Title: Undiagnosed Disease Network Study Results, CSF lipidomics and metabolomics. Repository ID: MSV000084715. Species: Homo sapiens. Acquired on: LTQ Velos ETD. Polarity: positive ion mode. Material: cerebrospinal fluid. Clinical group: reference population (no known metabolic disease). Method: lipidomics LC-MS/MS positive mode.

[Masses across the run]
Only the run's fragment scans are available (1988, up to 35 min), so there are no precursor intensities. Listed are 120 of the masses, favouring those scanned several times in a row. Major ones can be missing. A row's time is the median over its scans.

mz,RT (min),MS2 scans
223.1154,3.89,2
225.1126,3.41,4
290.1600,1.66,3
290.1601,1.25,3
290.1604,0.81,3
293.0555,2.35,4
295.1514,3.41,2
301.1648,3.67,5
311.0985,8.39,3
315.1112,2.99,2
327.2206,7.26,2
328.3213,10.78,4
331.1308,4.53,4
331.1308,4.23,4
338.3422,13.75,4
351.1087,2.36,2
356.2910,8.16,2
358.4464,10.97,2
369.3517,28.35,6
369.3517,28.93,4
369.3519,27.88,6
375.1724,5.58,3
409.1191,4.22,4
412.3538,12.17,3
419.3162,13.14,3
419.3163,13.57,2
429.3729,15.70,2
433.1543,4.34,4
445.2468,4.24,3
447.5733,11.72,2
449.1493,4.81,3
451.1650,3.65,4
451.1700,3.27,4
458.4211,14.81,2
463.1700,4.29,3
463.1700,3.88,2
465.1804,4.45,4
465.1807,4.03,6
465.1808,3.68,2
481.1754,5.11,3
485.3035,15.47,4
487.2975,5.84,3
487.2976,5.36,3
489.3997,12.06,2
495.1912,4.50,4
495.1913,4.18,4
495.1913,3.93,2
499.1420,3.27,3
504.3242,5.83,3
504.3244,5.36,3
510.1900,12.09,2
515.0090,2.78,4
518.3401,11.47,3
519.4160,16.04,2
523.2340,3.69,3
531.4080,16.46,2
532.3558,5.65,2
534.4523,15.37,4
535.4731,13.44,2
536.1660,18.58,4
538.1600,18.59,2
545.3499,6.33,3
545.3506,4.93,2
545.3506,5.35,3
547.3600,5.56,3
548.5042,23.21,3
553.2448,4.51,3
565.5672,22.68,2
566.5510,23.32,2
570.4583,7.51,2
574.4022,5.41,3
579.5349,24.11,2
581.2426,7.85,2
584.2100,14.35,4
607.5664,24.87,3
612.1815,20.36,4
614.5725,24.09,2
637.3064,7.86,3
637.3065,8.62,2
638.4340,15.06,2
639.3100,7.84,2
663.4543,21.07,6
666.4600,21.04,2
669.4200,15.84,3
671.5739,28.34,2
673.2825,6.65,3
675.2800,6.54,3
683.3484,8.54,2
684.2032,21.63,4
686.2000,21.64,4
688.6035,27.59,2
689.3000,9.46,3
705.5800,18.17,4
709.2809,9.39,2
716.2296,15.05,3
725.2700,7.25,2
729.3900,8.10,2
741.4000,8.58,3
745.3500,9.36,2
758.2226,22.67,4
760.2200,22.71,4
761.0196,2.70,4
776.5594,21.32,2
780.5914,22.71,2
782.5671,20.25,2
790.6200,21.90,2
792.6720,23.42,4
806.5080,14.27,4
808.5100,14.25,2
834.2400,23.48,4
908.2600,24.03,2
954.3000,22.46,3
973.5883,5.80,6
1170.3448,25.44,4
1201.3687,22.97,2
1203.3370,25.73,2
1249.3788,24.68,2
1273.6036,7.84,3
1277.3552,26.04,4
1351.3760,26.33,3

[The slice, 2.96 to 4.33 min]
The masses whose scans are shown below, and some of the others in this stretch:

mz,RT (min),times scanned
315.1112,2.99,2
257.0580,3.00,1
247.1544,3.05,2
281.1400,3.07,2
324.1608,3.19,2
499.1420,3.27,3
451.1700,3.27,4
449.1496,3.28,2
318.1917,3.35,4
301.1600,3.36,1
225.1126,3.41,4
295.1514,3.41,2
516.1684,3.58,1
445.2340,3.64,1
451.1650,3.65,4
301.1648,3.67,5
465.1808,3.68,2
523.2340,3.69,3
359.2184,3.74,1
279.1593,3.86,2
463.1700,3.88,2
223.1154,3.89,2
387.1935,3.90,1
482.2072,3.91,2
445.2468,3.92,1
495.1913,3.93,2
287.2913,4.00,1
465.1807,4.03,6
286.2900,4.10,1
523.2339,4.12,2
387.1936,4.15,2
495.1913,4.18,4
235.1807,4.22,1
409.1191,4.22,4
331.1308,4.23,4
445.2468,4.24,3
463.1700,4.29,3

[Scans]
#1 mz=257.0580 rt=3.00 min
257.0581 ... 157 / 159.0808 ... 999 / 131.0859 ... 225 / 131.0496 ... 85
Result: Neutral losses: H3PO4 to 159.0808. Candidate ion formulas, none certain: C11H14O5P+, score 0.52; C12H14ClO4+, score 0.39; C13H14KO3+, score 0.09. If right, neutral C11H13O5P, [M+H]+. Assuming C11H14O5P+: fragments: 159.0808 C11H11O+, 131.0859 C10H11+, 131.0496 C9H7O+.

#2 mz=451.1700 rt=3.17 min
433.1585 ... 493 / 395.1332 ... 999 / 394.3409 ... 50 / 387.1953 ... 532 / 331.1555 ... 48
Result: Neutral losses: H2O to 433.1585. Candidate ion formulas, none certain: C24H25FN4O2P+, score 0.11.

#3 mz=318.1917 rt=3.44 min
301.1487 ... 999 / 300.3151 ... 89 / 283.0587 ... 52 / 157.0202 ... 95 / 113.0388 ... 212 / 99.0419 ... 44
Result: Ion formula C15H28NO6+; adduct and structure open. A better scan would help confirm this. Much of the strong signal is not assigned to this ion.

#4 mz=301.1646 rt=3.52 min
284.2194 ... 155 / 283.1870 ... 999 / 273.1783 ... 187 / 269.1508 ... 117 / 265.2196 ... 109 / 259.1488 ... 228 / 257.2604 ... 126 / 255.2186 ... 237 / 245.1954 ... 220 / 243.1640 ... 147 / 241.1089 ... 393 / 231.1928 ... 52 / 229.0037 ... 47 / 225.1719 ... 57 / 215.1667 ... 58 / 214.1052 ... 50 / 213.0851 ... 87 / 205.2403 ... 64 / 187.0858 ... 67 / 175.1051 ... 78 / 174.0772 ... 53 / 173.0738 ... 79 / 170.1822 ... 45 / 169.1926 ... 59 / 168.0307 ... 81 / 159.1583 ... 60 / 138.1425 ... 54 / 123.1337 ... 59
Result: Tentative composition C15H25O6+. This ion alone may not settle the call.

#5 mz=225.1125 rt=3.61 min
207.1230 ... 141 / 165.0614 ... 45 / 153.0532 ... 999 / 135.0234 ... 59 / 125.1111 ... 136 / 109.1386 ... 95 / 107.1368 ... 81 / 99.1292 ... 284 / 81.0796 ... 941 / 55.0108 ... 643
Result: Tentative composition C12H17O4+. A better scan would help confirm this. Much of the strong signal is not assigned to this ion.

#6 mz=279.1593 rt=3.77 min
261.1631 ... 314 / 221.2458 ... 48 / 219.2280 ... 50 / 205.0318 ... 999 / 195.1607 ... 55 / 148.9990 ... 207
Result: Ion formula C16H23O4+; adduct and structure open. A better scan would help confirm this. Much of the strong signal is not assigned to this ion.

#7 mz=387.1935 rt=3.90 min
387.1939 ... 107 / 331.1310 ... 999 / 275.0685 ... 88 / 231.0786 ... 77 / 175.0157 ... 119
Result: Neutral losses: C4H8 to 331.1310. Candidate ion formulas, none certain: C19H32O6P+, score 0.62; C24H28NaO3+, score 0.11. If right, neutral C19H31O6P, [M+H]+. Assuming C19H32O6P+: peaks explained: 331.1310 C15H24O6P+, 275.0685 C11H16O6P+, 231.0786 C10H16O4P+, 175.0157 C6H8O4P+.

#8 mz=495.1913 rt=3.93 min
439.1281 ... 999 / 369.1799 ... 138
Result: Neutral losses: C4H8 to 439.1281. Candidate ion formulas, none certain: C22H31N4O7S+, score 0.21.

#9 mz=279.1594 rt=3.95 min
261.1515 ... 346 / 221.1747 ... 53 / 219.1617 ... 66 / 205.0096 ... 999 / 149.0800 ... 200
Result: Tentative composition C16H23O4+. Much of the strong signal is not assigned to this ion.

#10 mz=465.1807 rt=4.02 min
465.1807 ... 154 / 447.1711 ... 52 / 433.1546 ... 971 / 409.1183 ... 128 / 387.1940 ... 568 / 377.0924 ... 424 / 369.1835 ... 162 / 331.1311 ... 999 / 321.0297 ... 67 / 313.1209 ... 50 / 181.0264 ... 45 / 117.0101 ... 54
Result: Neutral losses: CH4O to 433.1546, C4H8 to 409.1183. Candidate ion formulas, none certain: C20H35O8P2+, score 0.84. If right, neutral C20H34O8P2, [M+H]+. Assuming C20H35O8P2+: assigned ions: 447.1711 C20H33O7P2+, 433.1546 C19H31O7P2+, 409.1183 C16H27O8P2+, 377.0924 C15H23O7P2+, 369.1835 C19H30O5P+, 321.0297 C11H15O7P2+, 313.1209 C15H22O5P+, 181.0264 C5H10O5P+.

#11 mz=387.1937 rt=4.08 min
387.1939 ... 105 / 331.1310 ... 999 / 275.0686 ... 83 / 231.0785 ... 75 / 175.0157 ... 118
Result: Neutral losses: C4H8 to 331.1310. Candidate ion formulas, none certain: C19H32O6P+, score 0.62; C24H28NaO3+, score 0.11. Assuming C19H32O6P+: assigned product ions: 331.1310 C15H24O6P+, 275.0686 C11H16O6P+, 231.0785 C10H16O4P+, 175.0157 C6H8O4P+.

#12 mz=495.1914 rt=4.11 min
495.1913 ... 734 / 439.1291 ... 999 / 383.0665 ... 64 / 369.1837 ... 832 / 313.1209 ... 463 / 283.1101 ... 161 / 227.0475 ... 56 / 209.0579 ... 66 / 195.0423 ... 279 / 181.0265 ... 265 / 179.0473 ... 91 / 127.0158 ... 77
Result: Neutral losses: C4H8 to 439.1291. Candidate ion formulas, none certain: C21H37O9P2+, score 0.85. If right, neutral C21H36O9P2, [M+H]+. Assuming C21H37O9P2+: assigned ions: 439.1291 C17H29O9P2+, 383.0665 C13H21O9P2+, 369.1837 C19H30O5P+, 313.1209 C15H22O5P+, 283.1101 C14H20O4P+, 227.0475 C10H12O4P+, 209.0579 C7H14O5P+, 195.0423 C6H12O5P+, 181.0265 C5H10O5P+, 179.0473 C6H12O4P+, 127.0158 C2H8O4P+.

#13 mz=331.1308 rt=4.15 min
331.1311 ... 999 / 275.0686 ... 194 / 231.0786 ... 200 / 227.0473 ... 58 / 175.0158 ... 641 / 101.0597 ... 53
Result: Tentative composition C15H24O6P+. (p = 0.50).
Possible structures for C15H23O6P [M+H]+ (probability): CCCCOP(=O)(OCC1(CO)COC1)Oc1ccccc1 (in silico) 15% | none of these 85%
Annotated peaks: 101.0597 C5H9O2+ | 175.0158 C6H8O4P+ | 227.0473 C10H12O4P+ | 231.0786 C10H16O4P+ | 275.0686 C11H16O6P+ (loss of C4H8) | 331.1311 C15H24O6P+ (precursor)

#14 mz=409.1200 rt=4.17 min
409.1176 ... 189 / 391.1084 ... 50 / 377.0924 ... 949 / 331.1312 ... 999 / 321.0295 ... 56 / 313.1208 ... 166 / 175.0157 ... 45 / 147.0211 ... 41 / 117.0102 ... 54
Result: Reads as metal adduct ion. (p = 0.80)

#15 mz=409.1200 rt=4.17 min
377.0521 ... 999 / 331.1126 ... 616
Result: Reads as metal adduct ion. A better scan would help confirm this. (p = 0.78)

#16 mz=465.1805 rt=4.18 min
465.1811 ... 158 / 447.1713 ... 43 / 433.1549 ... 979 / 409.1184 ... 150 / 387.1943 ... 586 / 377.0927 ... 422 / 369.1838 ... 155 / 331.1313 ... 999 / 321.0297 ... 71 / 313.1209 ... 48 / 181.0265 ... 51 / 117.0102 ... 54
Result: Neutral losses: CH4O to 433.1549, C4H8 to 409.1184. Candidate ion formulas, none certain: C20H35O8P2+, score 0.79. If right, neutral C20H34O8P2, [M+H]+. Assuming C20H35O8P2+: peaks explained: 447.1713 C20H33O7P2+, 433.1549 C19H31O7P2+, 409.1184 C16H27O8P2+, 377.0927 C15H23O7P2+, 369.1838 C19H30O5P+, 321.0297 C11H15O7P2+, 313.1209 C15H22O5P+, 181.0265 C5H10O5P+.

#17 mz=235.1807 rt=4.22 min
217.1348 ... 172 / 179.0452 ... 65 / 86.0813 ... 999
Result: Tentative composition C14H23N2O+. Much of the strong signal is not assigned to this ion.

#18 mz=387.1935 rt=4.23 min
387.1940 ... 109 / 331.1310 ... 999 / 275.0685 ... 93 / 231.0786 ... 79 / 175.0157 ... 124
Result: Neutral losses: C4H8 to 331.1310. Candidate ion formulas, none certain: C19H32O6P+, score 0.61; C24H28NaO3+, score 0.11. Assuming C19H32O6P+: assigned product ions: 331.1310 C15H24O6P+, 275.0685 C11H16O6P+, 231.0786 C10H16O4P+, 175.0157 C6H8O4P+.

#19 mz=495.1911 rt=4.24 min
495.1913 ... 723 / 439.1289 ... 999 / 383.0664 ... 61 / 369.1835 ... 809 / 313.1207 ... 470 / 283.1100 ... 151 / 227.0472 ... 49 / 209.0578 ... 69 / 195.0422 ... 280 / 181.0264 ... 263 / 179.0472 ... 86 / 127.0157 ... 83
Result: Neutral losses: C4H8 to 439.1289. Candidate ion formulas, none certain: C21H37O9P2+, score 0.85. If right, neutral C21H36O9P2, [M+H]+. Assuming C21H37O9P2+: peaks explained: 439.1289 C17H29O9P2+, 383.0664 C13H21O9P2+, 369.1835 C19H30O5P+, 313.1207 C15H22O5P+, 283.1100 C14H20O4P+, 227.0472 C10H12O4P+, 209.0578 C7H14O5P+, 195.0422 C6H12O5P+, 181.0264 C5H10O5P+, 179.0472 C6H12O4P+, 127.0157 C2H8O4P+.

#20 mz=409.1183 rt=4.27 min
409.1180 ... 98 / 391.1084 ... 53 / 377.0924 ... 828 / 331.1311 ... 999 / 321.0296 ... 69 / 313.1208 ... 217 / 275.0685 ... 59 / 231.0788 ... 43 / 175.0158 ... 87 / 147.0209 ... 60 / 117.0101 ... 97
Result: Reads as metal adduct ion. (p = 0.80)

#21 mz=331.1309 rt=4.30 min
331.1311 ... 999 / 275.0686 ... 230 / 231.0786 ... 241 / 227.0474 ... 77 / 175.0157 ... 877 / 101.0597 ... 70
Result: Tentative composition C15H24O6P+. (p = 0.50).
Possible structures for C15H23O6P [M+H]+ (probability): CCCCOP(=O)(OCC1(CO)COC1)Oc1ccccc1 (in silico) 15% | none of these 85%
Annotated peaks: 101.0597 C5H9O2+ | 175.0157 C6H8O4P+ | 227.0474 C10H12O4P+ | 231.0786 C10H16O4P+ | 275.0686 C11H16O6P+ (loss of C4H8) | 331.1311 C15H24O6P+ (precursor)

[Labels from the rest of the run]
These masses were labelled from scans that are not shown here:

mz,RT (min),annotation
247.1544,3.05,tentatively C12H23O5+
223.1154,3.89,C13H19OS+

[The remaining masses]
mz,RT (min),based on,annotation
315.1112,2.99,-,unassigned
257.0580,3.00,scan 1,unassigned
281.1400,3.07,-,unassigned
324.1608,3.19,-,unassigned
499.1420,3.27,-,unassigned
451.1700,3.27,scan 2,unassigned
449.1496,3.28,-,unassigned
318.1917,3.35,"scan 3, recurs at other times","probably C15H28NO6+ (the spectrum may be mixed) (perhaps background, or a peak's tail)"
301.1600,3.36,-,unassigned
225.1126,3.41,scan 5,tentatively C12H17O4+ (the spectrum may be mixed)
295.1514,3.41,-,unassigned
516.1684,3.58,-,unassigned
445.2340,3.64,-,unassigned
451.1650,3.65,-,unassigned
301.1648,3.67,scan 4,tentatively C15H25O6+
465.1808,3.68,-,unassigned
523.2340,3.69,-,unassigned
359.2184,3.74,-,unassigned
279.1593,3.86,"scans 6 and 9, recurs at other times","probably C16H23O4+ (the spectrum may be mixed) (perhaps background, or a peak's tail)"
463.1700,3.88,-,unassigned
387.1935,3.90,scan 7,unassigned
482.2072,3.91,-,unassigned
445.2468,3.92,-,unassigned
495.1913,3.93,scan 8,unassigned
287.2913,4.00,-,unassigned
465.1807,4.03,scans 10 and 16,unassigned
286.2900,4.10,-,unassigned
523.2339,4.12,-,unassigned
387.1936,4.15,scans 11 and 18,unassigned
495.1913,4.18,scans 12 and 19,unassigned
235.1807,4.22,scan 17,tentatively C14H23N2O+ (the spectrum may be mixed)
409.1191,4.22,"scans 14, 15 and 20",probably a metal adduct ion
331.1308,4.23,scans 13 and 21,tentatively C15H24O6P+
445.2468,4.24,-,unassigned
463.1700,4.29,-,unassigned